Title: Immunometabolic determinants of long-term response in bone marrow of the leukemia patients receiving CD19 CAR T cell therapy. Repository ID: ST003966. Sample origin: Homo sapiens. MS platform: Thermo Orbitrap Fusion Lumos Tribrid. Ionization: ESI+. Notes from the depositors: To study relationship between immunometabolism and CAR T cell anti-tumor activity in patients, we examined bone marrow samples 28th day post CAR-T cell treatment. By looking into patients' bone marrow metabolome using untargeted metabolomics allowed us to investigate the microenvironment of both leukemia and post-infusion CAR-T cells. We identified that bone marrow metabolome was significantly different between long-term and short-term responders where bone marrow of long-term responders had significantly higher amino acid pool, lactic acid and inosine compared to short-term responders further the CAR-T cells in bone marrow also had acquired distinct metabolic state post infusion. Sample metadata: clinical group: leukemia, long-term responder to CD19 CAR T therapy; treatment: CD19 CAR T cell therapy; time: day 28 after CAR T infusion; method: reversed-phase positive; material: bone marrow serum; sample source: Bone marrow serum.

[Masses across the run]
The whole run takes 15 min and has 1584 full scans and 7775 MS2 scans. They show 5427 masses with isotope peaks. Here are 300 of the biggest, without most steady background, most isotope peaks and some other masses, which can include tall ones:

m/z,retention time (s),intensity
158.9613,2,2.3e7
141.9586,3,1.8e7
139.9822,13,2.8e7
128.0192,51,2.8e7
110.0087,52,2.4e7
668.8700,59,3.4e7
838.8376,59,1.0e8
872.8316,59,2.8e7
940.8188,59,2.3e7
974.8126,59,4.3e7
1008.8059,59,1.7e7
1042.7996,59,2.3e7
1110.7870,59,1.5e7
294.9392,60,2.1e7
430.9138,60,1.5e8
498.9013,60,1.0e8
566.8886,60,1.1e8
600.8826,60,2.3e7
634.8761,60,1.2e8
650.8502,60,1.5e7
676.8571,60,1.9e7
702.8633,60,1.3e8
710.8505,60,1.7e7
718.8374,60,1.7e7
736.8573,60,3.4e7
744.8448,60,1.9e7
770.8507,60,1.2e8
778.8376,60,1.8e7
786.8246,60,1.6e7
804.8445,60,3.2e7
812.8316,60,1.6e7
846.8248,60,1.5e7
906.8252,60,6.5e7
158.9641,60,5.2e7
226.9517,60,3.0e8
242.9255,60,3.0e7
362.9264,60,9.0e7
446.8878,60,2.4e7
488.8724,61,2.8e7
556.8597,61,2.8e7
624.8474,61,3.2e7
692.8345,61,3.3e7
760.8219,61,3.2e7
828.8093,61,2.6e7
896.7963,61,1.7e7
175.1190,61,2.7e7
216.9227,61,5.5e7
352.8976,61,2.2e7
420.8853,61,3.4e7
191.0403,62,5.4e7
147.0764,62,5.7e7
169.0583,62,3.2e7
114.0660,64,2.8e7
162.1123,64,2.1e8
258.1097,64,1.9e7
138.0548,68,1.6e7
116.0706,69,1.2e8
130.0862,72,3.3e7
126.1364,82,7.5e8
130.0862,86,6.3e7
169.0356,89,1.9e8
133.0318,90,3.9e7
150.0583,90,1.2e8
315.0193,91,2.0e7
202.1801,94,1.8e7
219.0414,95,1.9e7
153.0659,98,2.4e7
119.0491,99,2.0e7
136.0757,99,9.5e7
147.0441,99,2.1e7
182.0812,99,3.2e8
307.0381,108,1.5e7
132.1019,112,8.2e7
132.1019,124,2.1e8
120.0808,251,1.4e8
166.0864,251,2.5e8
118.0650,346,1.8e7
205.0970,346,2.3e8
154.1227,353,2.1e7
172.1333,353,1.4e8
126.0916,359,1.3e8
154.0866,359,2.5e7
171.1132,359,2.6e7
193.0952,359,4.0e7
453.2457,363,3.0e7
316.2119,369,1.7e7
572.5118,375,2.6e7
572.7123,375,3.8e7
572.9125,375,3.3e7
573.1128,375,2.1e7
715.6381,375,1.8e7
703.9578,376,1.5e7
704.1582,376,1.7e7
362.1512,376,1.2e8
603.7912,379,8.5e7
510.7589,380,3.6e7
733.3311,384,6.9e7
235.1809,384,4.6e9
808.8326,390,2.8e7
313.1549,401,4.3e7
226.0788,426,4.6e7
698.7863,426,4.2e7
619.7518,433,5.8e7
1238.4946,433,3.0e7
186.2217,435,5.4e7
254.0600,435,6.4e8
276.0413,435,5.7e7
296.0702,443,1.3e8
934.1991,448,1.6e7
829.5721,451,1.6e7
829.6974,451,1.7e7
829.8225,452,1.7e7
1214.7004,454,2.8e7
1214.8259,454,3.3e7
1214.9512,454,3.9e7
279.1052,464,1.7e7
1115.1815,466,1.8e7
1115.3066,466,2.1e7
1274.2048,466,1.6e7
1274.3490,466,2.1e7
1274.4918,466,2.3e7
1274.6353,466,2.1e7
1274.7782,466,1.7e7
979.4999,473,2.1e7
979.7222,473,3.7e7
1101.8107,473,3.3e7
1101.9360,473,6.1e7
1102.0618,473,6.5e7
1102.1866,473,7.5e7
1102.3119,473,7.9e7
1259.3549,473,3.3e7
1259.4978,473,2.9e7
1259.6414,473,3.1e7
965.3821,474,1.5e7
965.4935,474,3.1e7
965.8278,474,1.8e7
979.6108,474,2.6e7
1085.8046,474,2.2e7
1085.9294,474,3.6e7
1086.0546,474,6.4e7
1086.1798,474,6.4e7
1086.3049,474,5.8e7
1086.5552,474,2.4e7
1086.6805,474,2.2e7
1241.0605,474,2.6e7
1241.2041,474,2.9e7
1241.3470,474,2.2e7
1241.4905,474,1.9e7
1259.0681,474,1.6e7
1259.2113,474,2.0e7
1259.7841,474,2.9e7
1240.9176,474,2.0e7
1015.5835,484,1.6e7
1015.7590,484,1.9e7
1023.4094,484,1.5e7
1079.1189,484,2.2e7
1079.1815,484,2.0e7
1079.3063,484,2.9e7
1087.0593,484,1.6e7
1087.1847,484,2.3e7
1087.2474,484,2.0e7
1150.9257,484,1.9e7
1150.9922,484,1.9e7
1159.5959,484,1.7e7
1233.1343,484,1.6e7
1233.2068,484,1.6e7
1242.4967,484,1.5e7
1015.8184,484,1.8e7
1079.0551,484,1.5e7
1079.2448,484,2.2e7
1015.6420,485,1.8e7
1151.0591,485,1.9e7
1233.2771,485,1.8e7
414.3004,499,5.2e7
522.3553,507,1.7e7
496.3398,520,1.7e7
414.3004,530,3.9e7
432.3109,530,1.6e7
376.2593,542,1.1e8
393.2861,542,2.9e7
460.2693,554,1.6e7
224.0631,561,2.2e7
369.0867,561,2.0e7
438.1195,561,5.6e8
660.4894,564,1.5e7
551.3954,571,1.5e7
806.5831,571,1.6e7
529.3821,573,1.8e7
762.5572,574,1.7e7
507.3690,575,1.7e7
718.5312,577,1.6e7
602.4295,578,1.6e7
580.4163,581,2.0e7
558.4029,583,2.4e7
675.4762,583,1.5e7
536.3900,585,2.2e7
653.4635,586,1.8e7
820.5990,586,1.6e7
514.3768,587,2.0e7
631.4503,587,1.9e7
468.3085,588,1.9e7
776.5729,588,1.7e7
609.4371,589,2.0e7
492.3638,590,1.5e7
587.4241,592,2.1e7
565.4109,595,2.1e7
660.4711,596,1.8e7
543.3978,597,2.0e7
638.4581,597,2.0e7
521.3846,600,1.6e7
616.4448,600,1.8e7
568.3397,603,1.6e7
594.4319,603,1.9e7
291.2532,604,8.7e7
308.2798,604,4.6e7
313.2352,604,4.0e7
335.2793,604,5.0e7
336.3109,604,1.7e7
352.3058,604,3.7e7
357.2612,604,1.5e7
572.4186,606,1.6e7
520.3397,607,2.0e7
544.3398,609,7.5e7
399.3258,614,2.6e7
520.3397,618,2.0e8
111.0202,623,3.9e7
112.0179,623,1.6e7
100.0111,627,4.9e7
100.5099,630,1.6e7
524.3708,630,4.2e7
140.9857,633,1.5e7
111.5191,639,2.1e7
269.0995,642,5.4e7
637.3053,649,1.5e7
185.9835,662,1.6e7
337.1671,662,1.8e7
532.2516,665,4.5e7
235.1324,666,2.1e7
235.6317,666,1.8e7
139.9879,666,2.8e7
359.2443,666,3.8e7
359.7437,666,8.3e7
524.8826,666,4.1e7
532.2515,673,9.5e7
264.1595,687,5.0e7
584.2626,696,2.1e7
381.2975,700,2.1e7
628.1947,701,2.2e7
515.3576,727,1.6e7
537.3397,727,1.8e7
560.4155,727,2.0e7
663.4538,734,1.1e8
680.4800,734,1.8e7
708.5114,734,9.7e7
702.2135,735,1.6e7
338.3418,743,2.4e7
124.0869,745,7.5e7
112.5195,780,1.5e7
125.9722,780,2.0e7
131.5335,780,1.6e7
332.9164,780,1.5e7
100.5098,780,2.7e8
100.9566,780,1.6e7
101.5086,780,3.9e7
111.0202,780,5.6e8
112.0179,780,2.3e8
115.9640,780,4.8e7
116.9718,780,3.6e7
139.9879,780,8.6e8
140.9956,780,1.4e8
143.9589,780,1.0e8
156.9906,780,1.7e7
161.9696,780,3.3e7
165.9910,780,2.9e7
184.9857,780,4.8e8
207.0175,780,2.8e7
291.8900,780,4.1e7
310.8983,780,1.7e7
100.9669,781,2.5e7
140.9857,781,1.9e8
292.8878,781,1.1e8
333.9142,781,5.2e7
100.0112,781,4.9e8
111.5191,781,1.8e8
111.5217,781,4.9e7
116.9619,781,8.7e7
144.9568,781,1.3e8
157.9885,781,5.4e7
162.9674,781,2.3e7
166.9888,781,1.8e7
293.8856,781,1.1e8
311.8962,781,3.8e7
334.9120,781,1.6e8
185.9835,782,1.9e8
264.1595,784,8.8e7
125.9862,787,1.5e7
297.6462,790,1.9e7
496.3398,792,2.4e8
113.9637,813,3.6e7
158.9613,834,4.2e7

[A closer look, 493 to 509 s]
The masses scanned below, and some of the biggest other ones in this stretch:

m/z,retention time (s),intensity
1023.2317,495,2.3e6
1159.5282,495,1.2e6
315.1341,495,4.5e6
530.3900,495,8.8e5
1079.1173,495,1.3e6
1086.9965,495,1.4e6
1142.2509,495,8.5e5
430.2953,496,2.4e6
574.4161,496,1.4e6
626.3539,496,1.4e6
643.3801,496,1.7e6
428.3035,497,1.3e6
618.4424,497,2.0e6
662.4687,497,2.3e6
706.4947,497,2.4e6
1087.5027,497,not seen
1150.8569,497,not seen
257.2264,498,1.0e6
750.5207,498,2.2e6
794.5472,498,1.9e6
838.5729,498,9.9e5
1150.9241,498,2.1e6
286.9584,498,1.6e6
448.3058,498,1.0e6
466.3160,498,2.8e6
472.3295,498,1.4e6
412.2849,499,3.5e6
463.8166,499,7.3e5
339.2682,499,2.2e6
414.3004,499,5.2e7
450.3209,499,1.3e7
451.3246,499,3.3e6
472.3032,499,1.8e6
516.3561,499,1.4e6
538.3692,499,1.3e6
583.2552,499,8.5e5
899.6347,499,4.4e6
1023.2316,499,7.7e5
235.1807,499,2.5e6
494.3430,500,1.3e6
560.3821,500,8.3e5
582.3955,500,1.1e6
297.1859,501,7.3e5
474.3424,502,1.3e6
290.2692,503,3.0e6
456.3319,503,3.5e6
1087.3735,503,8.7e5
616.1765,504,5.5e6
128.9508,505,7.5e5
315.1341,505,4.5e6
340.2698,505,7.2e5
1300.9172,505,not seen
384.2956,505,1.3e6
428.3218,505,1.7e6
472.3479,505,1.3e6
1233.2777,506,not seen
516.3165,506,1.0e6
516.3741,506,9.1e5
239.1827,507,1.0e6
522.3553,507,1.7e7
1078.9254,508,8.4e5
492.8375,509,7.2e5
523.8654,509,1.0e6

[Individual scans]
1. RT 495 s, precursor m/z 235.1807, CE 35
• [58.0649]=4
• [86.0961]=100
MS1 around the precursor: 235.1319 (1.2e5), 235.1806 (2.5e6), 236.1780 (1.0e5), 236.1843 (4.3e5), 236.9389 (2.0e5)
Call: Ion C14H23N2O+, likely [M+H]+ of C14H22N2O; structure open. Confidence 0.99.
Peak assignments:
86.0961 C5H12N+ (C9H11NO lost)

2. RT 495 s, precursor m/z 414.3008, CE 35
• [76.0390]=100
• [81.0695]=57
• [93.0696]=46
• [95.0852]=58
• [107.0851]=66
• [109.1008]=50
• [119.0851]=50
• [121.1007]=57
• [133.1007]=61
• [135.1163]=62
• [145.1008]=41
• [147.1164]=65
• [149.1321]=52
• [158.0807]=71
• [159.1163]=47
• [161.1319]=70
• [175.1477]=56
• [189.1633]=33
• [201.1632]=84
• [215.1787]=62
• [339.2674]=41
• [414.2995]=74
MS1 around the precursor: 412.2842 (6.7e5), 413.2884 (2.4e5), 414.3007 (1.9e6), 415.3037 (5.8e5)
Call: Ion formula C26H40NO3+; adduct and structure open. Confidence 1.00.
Peak assignments:
414.2995 C26H40NO3+ precursor
339.2674 C24H35O+ (C2H5NO2 lost)
215.1787 C16H23+ (C10H17NO3 lost)
201.1632 C15H21+
189.1633 C14H21+
175.1477 C13H19+
161.1319 C12H17+
159.1163 C12H15+
158.0807 C7H12NO3+
149.1321 C11H17+
147.1164 C11H15+
145.1008 C11H13+
135.1163 C10H15+
133.1007 C10H13+
121.1007 C9H13+
119.0851 C9H11+
109.1008 C8H13+
107.0851 C8H11+
95.0852 C7H11+
93.0696 C7H9+
81.0695 C6H9+
76.0390 C2H6NO2+

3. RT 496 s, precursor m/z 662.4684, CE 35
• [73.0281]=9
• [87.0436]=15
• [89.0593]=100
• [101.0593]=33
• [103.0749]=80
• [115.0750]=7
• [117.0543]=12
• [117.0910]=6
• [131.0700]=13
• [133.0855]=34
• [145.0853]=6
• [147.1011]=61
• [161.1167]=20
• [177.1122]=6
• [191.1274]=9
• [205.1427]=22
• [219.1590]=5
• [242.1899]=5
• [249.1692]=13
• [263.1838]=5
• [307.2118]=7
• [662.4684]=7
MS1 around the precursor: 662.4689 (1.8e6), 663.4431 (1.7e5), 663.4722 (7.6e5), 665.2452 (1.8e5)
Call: Ion C31H68NO13+, likely [M+NH4]+ of C31H64O13; structure open. Confidence 0.81. Class: Organooxygen compounds.
Peak assignments:
662.4684 C31H68NO13+ precursor
263.1838 C13H27O5+
249.1692 C12H25O5+
242.1899 C17H24N+
219.1590 C11H23O4+
205.1427 C10H21O4+
191.1274 C9H19O4+
177.1122 C8H17O4+
161.1167 C8H17O3+
147.1011 C7H15O3+
145.0853 C7H13O3+
133.0855 C6H13O3+
131.0700 C6H11O3+
117.0910 C6H13O2+
117.0543 C5H9O3+
115.0750 C6H11O2+
103.0749 C5H11O2+
101.0593 C5H9O2+
89.0593 C4H9O2+
87.0436 C4H7O2+
73.0281 C3H5O2+

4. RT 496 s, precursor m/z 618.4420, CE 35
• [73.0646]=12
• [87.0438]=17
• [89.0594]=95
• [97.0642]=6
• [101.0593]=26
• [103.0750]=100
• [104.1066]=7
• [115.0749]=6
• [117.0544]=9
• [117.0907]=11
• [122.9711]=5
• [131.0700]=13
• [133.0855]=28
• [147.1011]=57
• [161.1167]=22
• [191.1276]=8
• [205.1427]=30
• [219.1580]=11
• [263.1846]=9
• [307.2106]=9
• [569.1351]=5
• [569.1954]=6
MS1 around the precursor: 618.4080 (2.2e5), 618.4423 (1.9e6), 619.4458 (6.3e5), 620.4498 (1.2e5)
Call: Ion C29H64NO12+, likely [M+NH4]+ of C29H60O12; structure open. Confidence 0.79.
Peak assignments:
307.2106 C15H31O6+
263.1846 C13H27O5+
219.1580 C11H23O4+
205.1427 C10H21O4+
191.1276 C9H19O4+
161.1167 C8H17O3+
147.1011 C7H15O3+
133.0855 C6H13O3+
131.0700 C6H11O3+
117.0907 C6H13O2+
117.0544 C5H9O3+
115.0749 C6H11O2+
103.0750 C5H11O2+
101.0593 C5H9O2+
97.0642 C6H9O+
89.0594 C4H9O2+
87.0438 C4H7O2+
73.0646 C4H9O+

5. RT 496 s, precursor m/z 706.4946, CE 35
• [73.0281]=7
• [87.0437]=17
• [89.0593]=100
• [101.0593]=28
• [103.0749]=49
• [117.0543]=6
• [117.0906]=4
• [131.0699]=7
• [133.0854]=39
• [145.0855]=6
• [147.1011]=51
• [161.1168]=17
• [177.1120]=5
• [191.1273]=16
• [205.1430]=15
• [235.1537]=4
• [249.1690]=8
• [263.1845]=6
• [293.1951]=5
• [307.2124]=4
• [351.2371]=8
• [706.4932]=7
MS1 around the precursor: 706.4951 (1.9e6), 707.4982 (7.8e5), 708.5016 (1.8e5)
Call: Tentative composition C33H72NO14+. Confidence 0.53.
Peak assignments:
706.4932 C33H72NO14+ precursor
351.2371 C17H35O7+
293.1951 C14H29O6+
263.1845 C13H27O5+
249.1690 C12H25O5+
235.1537 C11H23O5+
205.1430 C10H21O4+
191.1273 C9H19O4+
177.1120 C8H17O4+
161.1168 C8H17O3+
147.1011 C7H15O3+
145.0855 C7H13O3+
133.0854 C6H13O3+
131.0699 C6H11O3+
117.0543 C5H9O3+
103.0749 C5H11O2+
101.0593 C5H9O2+
89.0593 C4H9O2+
87.0437 C4H7O2+
73.0281 C3H5O2+

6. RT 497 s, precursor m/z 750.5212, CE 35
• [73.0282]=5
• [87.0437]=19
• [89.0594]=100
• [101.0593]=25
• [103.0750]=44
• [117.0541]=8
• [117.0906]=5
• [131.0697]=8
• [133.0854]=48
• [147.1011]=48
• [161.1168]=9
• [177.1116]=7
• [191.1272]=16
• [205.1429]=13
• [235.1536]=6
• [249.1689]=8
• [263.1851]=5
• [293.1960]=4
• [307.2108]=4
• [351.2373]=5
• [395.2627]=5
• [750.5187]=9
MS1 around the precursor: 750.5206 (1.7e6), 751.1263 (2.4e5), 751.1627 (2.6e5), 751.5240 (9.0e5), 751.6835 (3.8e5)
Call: By mass alone: 161.1168 C8H17O3+, 147.1011 C7H15O3+, 133.0854 C6H13O3+, 131.0697 C6H11O3+, 117.0906 C6H13O2+, 117.0541 C5H9O3+, 103.0750 C5H11O2+, 101.0593 C5H9O2+, 89.0594 C4H9O2+, 87.0437 C4H7O2+, 73.0282 C3H5O2+. Formula: undetermined. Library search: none.

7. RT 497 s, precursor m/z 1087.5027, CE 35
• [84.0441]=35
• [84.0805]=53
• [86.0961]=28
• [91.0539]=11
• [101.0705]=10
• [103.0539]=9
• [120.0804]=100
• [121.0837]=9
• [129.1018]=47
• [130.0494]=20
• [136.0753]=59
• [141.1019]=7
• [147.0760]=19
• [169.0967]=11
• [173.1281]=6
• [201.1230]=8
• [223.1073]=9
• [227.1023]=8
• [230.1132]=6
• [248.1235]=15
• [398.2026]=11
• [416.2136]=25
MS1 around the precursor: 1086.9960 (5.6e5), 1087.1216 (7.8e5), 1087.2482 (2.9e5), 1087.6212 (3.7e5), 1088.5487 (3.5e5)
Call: By mass alone: 173.1281 C8H17N2O2+, 169.0967 C8H13N2O2+, 147.0760 C5H11N2O3+, 141.1019 C7H13N2O+, 136.0753 C8H10NO+, 130.0494 C5H8NO3+, 129.1018 C6H13N2O+, 120.0804 C8H10N+, 103.0539 C8H7+, 101.0705 C4H9N2O+, 91.0539 C7H7+, 86.0961 C5H12N+, 84.0805 C5H10N+, 84.0441 C4H6NO+. Formula: undetermined. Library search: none.

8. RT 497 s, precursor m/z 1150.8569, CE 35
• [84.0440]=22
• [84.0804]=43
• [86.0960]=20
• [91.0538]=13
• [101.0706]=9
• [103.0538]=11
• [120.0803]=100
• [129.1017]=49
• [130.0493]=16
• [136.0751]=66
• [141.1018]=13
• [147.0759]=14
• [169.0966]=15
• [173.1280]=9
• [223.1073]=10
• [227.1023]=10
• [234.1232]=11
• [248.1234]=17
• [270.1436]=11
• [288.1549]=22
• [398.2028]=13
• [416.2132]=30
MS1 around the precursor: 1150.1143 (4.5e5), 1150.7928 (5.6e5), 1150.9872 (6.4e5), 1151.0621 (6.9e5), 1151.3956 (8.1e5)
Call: By mass alone: 173.1280 C8H17N2O2+, 169.0966 C8H13N2O2+, 147.0759 C5H11N2O3+, 141.1018 C7H13N2O+, 136.0751 C8H10NO+, 130.0493 C5H8NO3+, 129.1017 C6H13N2O+, 120.0803 C8H10N+, 103.0538 C8H7+, 101.0706 C4H9N2O+, 91.0538 C7H7+, 86.0960 C5H12N+, 84.0804 C5H10N+, 84.0440 C4H6NO+. Formula: undetermined. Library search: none.

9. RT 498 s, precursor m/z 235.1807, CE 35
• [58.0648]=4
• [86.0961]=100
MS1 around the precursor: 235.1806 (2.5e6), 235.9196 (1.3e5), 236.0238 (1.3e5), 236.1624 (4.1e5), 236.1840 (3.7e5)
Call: Ion C14H23N2O+, likely [M+H]+ of C14H22N2O; structure open. Confidence 0.99.
Peak assignments:
86.0961 C5H12N+ (C9H11NO lost)

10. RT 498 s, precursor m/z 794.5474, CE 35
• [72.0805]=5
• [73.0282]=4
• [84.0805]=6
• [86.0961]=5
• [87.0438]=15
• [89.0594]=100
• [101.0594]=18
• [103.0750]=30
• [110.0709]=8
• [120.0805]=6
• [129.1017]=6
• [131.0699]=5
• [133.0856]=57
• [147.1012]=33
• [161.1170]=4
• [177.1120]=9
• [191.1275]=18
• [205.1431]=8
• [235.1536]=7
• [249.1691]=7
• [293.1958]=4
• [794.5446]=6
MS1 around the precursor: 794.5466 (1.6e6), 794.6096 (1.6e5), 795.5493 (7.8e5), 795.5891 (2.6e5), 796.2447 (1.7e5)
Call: By mass alone: 147.1012 C7H15O3+, 133.0856 C6H13O3+, 131.0699 C6H11O3+, 129.1017 C6H13N2O+, 120.0805 C8H10N+, 110.0709 C5H8N3+, 103.0750 C5H11O2+, 101.0594 C5H9O2+, 89.0594 C4H9O2+, 87.0438 C4H7O2+, 84.0805 C5H10N+, 72.0805 C4H10N+. Formula: undetermined. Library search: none.

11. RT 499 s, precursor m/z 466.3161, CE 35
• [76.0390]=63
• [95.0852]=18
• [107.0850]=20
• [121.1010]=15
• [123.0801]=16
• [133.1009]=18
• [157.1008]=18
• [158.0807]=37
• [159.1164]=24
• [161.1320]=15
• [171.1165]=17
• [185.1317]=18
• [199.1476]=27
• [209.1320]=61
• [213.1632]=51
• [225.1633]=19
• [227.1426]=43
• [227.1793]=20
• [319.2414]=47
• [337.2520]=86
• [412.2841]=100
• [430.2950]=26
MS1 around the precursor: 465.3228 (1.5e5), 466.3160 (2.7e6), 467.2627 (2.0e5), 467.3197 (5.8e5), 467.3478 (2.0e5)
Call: [M+H]+ of glycocholic acid (C26H43NO6); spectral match. CC(CCC(=O)NCC(=O)O)C1CCC2C3C(O)CC4CC(O)CCC4(C)C3CC(O)C12C Isomers are not excluded.
Peak assignments:
430.2950 C26H40NO4+ (2 H2O lost)
412.2841 C26H38NO3+ (3 H2O lost)
337.2520 C24H33O+
319.2414 C24H31+
227.1793 C17H23+
227.1426 C16H19O+
225.1633 C17H21+
213.1632 C16H21+
209.1320 C16H17+
199.1476 C15H19+
185.1317 C14H17+
171.1165 C13H15+
161.1320 C12H17+
159.1164 C12H15+
158.0807 C7H12NO3+ (piece *C(C)CCC(=O)NCC(=O)O)
157.1008 C12H13+
133.1009 C10H13+
121.1010 C9H13+
107.0850 C8H11+
95.0852 C7H11+
76.0390 C2H6NO2+

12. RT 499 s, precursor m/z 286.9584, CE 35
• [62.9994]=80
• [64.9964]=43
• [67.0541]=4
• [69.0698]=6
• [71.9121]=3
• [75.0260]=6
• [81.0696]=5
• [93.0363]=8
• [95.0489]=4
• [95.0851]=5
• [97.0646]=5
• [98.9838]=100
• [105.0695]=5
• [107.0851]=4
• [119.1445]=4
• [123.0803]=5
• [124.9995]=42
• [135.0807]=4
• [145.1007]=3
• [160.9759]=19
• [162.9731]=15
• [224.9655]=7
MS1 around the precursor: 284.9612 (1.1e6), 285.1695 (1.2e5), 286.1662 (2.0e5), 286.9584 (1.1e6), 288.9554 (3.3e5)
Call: Tentatively Tris(2-chloroethyl) phosphate, O=P(OCCCl)(OCCCl)OCCCl (C6H12Cl3O4P, [M+H]+). What was isolated is the M+2 isotope of that ion. Confidence 0.52.

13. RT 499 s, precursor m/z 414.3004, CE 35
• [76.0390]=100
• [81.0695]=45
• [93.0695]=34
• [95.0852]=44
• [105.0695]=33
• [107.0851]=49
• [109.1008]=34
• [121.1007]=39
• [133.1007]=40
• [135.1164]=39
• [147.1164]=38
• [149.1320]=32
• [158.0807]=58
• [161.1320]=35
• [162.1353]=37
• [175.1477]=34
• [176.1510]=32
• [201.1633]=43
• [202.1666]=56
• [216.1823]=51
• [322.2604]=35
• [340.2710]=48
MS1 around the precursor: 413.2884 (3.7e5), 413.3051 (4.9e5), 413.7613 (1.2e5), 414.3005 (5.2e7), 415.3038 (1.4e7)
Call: Ion formula C26H40NO3+; adduct and structure open. Confidence 0.98. Class: Steroids and steroid derivatives. Possibly formed in the source.
Peak assignments:
201.1633 C15H21+
175.1477 C13H19+
161.1320 C12H17+
158.0807 C7H12NO3+
149.1320 C11H17+
147.1164 C11H15+
135.1164 C10H15+
133.1007 C10H13+
121.1007 C9H13+
109.1008 C8H13+
107.0851 C8H11+
105.0695 C8H9+
95.0852 C7H11+
93.0695 C7H9+
81.0695 C6H9+
76.0390 C2H6NO2+

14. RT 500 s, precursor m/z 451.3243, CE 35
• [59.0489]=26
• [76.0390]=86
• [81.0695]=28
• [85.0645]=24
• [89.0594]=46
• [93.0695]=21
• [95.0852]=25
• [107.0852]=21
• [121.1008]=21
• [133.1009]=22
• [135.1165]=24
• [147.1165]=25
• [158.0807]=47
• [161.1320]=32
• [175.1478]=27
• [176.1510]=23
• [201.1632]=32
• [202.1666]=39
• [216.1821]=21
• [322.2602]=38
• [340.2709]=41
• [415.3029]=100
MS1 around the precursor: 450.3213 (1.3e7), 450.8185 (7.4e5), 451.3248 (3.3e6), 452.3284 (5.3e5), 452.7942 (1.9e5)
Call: Ion formula C26H44NO5+; adduct and structure open. What was isolated is the M+1 isotope of that ion. Confidence 0.98.

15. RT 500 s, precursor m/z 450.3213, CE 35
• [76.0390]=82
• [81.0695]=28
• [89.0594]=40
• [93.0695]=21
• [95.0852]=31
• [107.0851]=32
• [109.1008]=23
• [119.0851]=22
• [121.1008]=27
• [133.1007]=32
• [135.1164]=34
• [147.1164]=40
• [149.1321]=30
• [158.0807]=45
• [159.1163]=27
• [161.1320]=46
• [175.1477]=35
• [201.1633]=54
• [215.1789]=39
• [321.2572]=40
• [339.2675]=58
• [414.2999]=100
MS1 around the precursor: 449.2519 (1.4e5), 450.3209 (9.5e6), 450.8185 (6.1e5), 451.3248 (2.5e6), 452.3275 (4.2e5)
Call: C26H43NO5, seen as [M+H]+. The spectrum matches Glycoursodeoxycholic acid, CC(CCC(=O)NCC(=O)O)C1CCC2C3C(O)CC4CC(O)CCC4(C)C3CCC12C (MSI level 2). Alternative with the same formula: glycodeoxycholic acid (CC(CCC(=O)NCC(=O)O)C1CCC2C3CCC4CC(O)CCC4(C)C3CC(O)C12C).
Peak assignments:
414.2999 C26H40NO3+ (2 H2O lost)
339.2675 C24H35O+
321.2572 C24H33+
215.1789 C16H23+
201.1633 C15H21+
175.1477 C13H19+
161.1320 C12H17+
159.1163 C12H15+
158.0807 C7H12NO3+
149.1321 C11H17+
147.1164 C11H15+
135.1164 C10H15+
133.1007 C10H13+
121.1008 C9H13+
119.0851 C9H11+
109.1008 C8H13+
107.0851 C8H11+
95.0852 C7H11+
93.0695 C7H9+
81.0695 C6H9+
76.0390 C2H6NO2+

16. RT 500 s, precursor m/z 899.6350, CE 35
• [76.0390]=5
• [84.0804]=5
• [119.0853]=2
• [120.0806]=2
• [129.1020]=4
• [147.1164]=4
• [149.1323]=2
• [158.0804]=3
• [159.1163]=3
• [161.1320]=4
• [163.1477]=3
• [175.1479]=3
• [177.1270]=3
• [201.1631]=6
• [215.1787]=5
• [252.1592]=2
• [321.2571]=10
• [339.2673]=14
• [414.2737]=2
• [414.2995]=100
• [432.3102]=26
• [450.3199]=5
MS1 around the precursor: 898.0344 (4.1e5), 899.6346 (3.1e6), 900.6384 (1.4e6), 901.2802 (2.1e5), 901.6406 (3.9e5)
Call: Elutes with scan 15, and the two masses fit one molecule, C26H43NO5, as [M+H]+ there and [2M+H]+ here. That would make the ion C52H87N2O10+.
Peak assignments:
450.3199 C26H44NO5+
432.3102 C26H42NO4+
414.2995 C26H40NO3+
339.2673 C24H35O+
321.2571 C24H33+
215.1787 C16H23+
201.1631 C15H21+
147.1164 C11H15+
84.0804 C5H10N+
76.0390 C2H6NO2+

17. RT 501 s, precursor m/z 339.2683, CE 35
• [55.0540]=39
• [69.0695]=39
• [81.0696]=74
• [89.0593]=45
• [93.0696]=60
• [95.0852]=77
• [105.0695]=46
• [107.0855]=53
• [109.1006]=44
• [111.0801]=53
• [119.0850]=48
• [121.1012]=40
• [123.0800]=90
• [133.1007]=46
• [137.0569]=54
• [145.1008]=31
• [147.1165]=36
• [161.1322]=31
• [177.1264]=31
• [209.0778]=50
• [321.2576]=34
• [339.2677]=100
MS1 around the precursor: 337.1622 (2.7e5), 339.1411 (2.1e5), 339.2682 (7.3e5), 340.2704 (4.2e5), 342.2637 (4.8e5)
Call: Appears at about the same time as scan 15, whose fragments include this mass, so it may be a piece formed before the scan. From this scan alone: Tentative composition C24H35O+. Possibly formed in the source. Confidence 0.80.
Peak assignments:
339.2677 C24H35O+ precursor
321.2576 C24H33+ (H2O lost)
177.1264 C12H17O+ (C12H18 lost)
161.1322 C12H17+ (C12H18O lost)
147.1165 C11H15+ (C13H20O lost)
145.1008 C11H13+ (C13H22O lost)
133.1007 C10H13+
123.0800 C8H11O+
121.1012 C9H13+
119.0850 C9H11+
111.0801 C7H11O+
109.1006 C8H13+
107.0855 C8H11+
105.0695 C8H9+
95.0852 C7H11+
93.0696 C7H9+
81.0696 C6H9+
69.0695 C5H9+
55.0540 C4H7+

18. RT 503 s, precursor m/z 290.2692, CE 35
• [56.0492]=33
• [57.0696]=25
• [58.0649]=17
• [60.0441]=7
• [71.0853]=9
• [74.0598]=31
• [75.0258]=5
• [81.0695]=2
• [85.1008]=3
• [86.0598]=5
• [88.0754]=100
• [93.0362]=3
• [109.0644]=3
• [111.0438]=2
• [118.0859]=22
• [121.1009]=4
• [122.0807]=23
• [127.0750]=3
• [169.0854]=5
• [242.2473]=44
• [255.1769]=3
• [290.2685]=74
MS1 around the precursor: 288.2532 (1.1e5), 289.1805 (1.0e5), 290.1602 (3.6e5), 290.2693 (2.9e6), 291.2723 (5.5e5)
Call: Ion formula C16H36NO3+; adduct and structure open. Confidence 0.99.
Peak assignments:
290.2685 C16H36NO3+ precursor
242.2473 C15H32NO+ (CH4O2 lost)
122.0807 C4H12NO3+ (C12H24 lost)
118.0859 C5H12NO2+ (C11H24O lost)
88.0754 C4H10NO+
86.0598 C4H8NO+
74.0598 C3H8NO+
71.0853 C5H11+
60.0441 C2H6NO+
58.0649 C3H8N+
57.0696 C4H9+
56.0492 C3H6N+

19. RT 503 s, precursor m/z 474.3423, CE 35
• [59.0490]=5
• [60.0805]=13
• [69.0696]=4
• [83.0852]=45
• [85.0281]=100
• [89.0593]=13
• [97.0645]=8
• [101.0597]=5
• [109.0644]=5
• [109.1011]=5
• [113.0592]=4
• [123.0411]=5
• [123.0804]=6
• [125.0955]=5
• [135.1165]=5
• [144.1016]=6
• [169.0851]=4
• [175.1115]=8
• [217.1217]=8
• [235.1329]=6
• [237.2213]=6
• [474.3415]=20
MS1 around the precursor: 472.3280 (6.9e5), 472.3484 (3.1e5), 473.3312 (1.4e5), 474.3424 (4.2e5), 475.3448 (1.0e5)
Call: Ranked ion formulas (unconfirmed): C25H48NO7+ 0.85. Under C25H48NO7+: assigned ions: 237.2213 C16H29O+, 235.1329 C14H19O3+, 217.1217 C14H17O2+, 175.1115 C12H15O+, 169.0851 C9H13O3+, 144.1016 C7H14NO2+, 135.1165 C10H15+, 125.0955 C8H13O+, 123.0804 C8H11O+, 113.0592 C6H9O2+, 109.1011 C8H13+, 109.0644 C7H9O+, 101.0597 C5H9O2+, 97.0645 C6H9O+, 85.0281 C4H5O2+, 83.0852 C6H11+, 69.0696 C5H9+, 60.0805 C3H10N+, 59.0490 C3H7O+. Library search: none.

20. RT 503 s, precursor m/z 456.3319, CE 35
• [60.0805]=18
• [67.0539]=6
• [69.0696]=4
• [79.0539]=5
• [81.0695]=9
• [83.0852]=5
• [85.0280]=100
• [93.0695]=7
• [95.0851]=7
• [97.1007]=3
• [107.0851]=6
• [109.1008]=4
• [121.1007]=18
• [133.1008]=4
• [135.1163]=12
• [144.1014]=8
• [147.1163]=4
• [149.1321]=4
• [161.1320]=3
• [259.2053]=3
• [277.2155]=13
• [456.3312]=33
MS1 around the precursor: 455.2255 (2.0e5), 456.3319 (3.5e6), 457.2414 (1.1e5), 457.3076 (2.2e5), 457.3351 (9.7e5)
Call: acylcarnitine; CAR 18:2;O2; C25H45NO6; [M+H]+. The places of the oxygens and of any double bond are not determined.
Peak assignments:
456.3312 C25H46NO6+ precursor
277.2155 C18H29O2+ (C7H17NO4 lost)
144.1014 C7H14NO2+
135.1163 C10H15+
121.1007 C9H13+
107.0851 C8H11+
95.0851 C7H11+
93.0695 C7H9+
85.0280 C4H5O2+
83.0852 C6H11+
81.0695 C6H9+
79.0539 C6H7+
67.0539 C5H7+
60.0805 C3H10N+

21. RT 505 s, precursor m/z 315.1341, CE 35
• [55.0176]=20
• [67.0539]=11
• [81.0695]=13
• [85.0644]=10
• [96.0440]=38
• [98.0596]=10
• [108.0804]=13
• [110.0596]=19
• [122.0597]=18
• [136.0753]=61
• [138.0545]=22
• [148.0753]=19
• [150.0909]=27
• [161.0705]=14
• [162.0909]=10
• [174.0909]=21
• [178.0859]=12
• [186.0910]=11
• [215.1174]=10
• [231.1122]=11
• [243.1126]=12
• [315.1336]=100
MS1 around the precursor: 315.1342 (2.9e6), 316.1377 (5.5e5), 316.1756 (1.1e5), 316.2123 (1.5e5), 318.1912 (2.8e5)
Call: Tentative composition C17H19N2O4+. This scan alone may not settle the call. Confidence 0.88.
Peak assignments:
315.1336 C17H19N2O4+ precursor
243.1126 C14H15N2O2+ (C3H4O2 lost)
231.1122 C13H15N2O2+ (C4H4O2 lost)
215.1174 C13H15N2O+ (C4H4O3 lost)
186.0910 C12H12NO+ (C5H7NO3 lost)
178.0859 C10H12NO2+ (C7H7NO2 lost)
174.0909 C11H12NO+ (C6H7NO3 lost)
162.0909 C10H12NO+ (C7H7NO3 lost)
161.0705 C9H9N2O+ (C8H10O3 lost)
150.0909 C9H12NO+ (C8H7NO3 lost)
148.0753 C9H10NO+ (C8H9NO3 lost)
138.0545 C7H8NO2+ (C10H11NO2 lost)
136.0753 C8H10NO+ (C9H9NO3 lost)
122.0597 C7H8NO+ (C10H11NO3 lost)
110.0596 C6H8NO+
108.0804 C7H10N+
98.0596 C5H8NO+
96.0440 C5H6NO+
85.0644 C5H9O+
81.0695 C6H9+
67.0539 C5H7+
55.0176 C3H3O+

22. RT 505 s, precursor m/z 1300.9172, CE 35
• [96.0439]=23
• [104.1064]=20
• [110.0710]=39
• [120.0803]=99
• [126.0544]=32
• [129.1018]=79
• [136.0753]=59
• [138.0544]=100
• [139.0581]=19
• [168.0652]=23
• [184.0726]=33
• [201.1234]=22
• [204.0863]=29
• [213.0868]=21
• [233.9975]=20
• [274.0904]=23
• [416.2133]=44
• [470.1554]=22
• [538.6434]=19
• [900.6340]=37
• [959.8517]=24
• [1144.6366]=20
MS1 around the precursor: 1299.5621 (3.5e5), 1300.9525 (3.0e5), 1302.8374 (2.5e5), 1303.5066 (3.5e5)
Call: By mass alone: 168.0652 C8H10NO3+, 138.0544 C7H8NO2+, 136.0753 C8H10NO+, 129.1018 C6H13N2O+, 126.0544 C6H8NO2+, 120.0803 C8H10N+, 110.0710 C5H8N3+, 104.1064 C5H14NO+, 96.0439 C5H6NO+. Formula: undetermined. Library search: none.

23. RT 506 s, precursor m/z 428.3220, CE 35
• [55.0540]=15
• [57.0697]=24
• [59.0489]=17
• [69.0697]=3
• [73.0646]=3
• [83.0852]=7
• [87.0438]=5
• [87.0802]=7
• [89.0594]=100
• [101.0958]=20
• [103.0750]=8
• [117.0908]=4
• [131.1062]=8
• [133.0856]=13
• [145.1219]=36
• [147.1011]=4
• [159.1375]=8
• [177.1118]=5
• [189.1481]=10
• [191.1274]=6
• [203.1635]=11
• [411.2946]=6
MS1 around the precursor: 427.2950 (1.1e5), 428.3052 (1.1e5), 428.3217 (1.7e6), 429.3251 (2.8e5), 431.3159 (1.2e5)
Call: Ion C20H46NO8+, likely [M+NH4]+ of C20H42O8; structure open. Confidence 0.93.
Peak assignments:
411.2946 C20H43O8+ (NH3 lost)
203.1635 C11H23O3+
191.1274 C9H19O4+
189.1481 C10H21O3+
177.1118 C8H17O4+
159.1375 C9H19O2+
147.1011 C7H15O3+
145.1219 C8H17O2+
133.0856 C6H13O3+
131.1062 C7H15O2+
103.0750 C5H11O2+
101.0958 C6H13O+
89.0594 C4H9O2+
87.0802 C5H11O+
87.0438 C4H7O2+
83.0852 C6H11+
59.0489 C3H7O+
57.0697 C4H9+
55.0540 C4H7+

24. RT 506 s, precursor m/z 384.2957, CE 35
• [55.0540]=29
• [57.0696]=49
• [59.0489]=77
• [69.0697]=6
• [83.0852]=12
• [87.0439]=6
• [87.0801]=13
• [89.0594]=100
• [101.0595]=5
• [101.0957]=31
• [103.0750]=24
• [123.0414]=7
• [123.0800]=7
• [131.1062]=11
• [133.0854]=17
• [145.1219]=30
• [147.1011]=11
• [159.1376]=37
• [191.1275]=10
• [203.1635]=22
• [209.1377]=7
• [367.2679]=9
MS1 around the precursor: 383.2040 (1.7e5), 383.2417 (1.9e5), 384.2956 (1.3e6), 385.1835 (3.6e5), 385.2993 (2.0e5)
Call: Ion C18H42NO7+, likely [M+NH4]+ of C18H38O7; structure open. Confidence 0.90.
Possible structures for C18H38O7 [M+NH4]+ (probability):
CCCCOCCCOCCOCCOCCOCCOCCOC (in silico): 7%
CCCCCOCCOCCOCCOCCOCCOCCOC: 6%
none of these: 87%
Peak assignments:
367.2679 C18H39O7+ (NH3 lost)
209.1377 C9H21O5+ (C9H21NO2 lost)
203.1635 C11H23O3+
191.1275 C9H19O4+
159.1376 C9H19O2+
147.1011 C7H15O3+
145.1219 C8H17O2+
133.0854 C6H13O3+
131.1062 C7H15O2+
123.0800 C8H11O+
103.0750 C5H11O2+
101.0957 C6H13O+
101.0595 C5H9O2+
89.0594 C4H9O2+
87.0801 C5H11O+
87.0439 C4H7O2+
83.0852 C6H11+
69.0697 C5H9+
59.0489 C3H7O+
57.0696 C4H9+
55.0540 C4H7+

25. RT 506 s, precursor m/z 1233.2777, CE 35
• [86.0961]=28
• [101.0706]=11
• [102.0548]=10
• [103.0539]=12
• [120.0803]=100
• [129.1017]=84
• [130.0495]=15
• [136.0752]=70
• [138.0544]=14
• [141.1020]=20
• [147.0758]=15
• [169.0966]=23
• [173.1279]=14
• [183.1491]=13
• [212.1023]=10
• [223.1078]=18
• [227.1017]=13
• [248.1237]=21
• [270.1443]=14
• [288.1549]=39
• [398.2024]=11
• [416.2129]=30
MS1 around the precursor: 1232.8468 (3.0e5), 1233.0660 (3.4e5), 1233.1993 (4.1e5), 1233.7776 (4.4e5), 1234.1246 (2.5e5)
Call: By mass alone: 173.1279 C8H17N2O2+, 169.0966 C8H13N2O2+, 147.0758 C5H11N2O3+, 141.1020 C7H13N2O+, 138.0544 C7H8NO2+, 136.0752 C8H10NO+, 130.0495 C5H8NO3+, 129.1017 C6H13N2O+, 120.0803 C8H10N+, 103.0539 C8H7+, 102.0548 C4H8NO2+, 101.0706 C4H9N2O+, 86.0961 C5H12N+. Formula: undetermined. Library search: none.

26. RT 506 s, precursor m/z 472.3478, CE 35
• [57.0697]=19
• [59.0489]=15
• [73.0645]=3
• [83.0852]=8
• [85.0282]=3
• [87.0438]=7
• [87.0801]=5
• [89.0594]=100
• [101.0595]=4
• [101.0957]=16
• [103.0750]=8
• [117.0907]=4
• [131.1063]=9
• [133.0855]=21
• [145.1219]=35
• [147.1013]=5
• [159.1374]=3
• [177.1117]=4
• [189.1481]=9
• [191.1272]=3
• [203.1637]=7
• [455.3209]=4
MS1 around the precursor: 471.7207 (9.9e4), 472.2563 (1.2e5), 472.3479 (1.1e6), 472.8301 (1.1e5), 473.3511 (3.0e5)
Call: Ion C22H50NO9+, likely [M+NH4]+ of C22H46O9; structure open. Confidence 0.94.
Peak assignments:
203.1637 C11H23O3+
189.1481 C10H21O3+
147.1013 C7H15O3+
145.1219 C8H17O2+
133.0855 C6H13O3+
131.1063 C7H15O2+
103.0750 C5H11O2+
101.0957 C6H13O+
89.0594 C4H9O2+
87.0801 C5H11O+
87.0438 C4H7O2+
83.0852 C6H11+
59.0489 C3H7O+
57.0697 C4H9+

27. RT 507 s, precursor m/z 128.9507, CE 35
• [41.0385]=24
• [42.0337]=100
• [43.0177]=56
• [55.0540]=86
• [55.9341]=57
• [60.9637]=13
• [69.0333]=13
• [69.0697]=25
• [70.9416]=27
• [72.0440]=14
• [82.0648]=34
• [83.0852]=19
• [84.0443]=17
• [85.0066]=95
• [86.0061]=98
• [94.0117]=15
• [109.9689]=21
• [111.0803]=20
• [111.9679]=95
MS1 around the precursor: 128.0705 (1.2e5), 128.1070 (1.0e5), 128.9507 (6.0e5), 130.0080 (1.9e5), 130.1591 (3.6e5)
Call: Tentative composition C2H3Cl2O2+. The call may need more than this one scan. Some main peaks are unassigned, so the spectrum may be mixed.

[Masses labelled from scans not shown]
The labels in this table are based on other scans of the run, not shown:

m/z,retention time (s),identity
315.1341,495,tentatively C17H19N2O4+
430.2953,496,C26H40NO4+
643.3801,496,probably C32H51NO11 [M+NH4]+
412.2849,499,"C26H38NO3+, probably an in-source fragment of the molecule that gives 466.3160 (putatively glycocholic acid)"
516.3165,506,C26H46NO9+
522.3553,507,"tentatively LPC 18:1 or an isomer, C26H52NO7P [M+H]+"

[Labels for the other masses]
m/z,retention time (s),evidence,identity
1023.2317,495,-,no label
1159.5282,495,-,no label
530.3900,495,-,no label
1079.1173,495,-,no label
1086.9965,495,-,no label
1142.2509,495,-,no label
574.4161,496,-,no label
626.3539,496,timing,probably [M+H]+ of the molecule that gives 643.3801 (C32H51NO11)
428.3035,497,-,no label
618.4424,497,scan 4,probably C29H60O12 [M+NH4]+
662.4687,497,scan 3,probably C31H64O13 [M+NH4]+
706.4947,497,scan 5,tentatively C33H72NO14+
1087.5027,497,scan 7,no label
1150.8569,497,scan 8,no label
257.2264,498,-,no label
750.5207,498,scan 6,no label
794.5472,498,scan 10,no label
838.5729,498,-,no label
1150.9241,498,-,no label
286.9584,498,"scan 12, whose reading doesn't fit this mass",no label
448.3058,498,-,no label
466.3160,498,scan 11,"putatively glycocholic acid, C26H43NO6 [M+H]+"
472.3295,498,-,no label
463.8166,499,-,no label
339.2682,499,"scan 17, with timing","C24H35O+, probably an in-source fragment of the molecule that gives 450.3209 (putatively Glycoursodeoxycholic acid or an isomer)"
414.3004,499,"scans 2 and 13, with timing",probably [M+H-2H2O]+ of the molecule that gives 450.3209 (putatively Glycoursodeoxycholic acid or an isomer)
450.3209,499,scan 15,"putatively Glycoursodeoxycholic acid or an isomer, C26H43NO5 [M+H]+"
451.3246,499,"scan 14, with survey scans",probably an isotope peak of 450.3209
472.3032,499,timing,probably [M+Na]+ of the molecule that gives 450.3209 (putatively Glycoursodeoxycholic acid or an isomer)
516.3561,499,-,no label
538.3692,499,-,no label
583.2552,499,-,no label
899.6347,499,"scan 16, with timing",probably [2M+H]+ of the molecule that gives 450.3209 (putatively Glycoursodeoxycholic acid or an isomer)
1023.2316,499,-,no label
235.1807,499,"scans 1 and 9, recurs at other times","probably C14H22N2O [M+H]+ (perhaps background, or a peak's tail)"
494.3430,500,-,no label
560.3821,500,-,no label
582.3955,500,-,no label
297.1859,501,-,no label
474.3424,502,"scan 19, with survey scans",probably an isotope peak of 472.3479
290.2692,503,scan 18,C16H36NO3+
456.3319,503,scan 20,"CAR 18:2;O2, C25H45NO6 [M+H]+"
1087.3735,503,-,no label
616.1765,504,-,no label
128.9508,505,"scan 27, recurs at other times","tentatively C2H3Cl2O2+ (the spectrum may be mixed) (perhaps background, or a peak's tail)"
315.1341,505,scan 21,tentatively C17H19N2O4+
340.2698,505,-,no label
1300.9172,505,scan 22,no label
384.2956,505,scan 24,probably C18H38O7 [M+NH4]+
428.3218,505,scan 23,probably C20H42O8 [M+NH4]+
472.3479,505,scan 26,probably C22H46O9 [M+NH4]+
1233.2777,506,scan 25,no label
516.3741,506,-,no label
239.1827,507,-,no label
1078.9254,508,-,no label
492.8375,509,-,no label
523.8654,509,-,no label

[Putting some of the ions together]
- At 496 s, 2 masses probably come from one molecule, C32H51NO11: 643.3801 [M+NH4]+ and 626.3539 [M+H]+.
- At 498 s, 2 masses probably come from one molecule, putatively glycocholic acid (C26H43NO6): 466.3160 [M+H]+ and 412.2849 fragment.
- At 499 s, 5 masses probably come from one molecule, putatively Glycoursodeoxycholic acid or an isomer (C26H43NO5): 450.3209 [M+H]+, 472.3032 [M+Na]+, 414.3004 [M+H-2H2O]+, 899.6347 [2M+H]+ and 339.2682 fragment.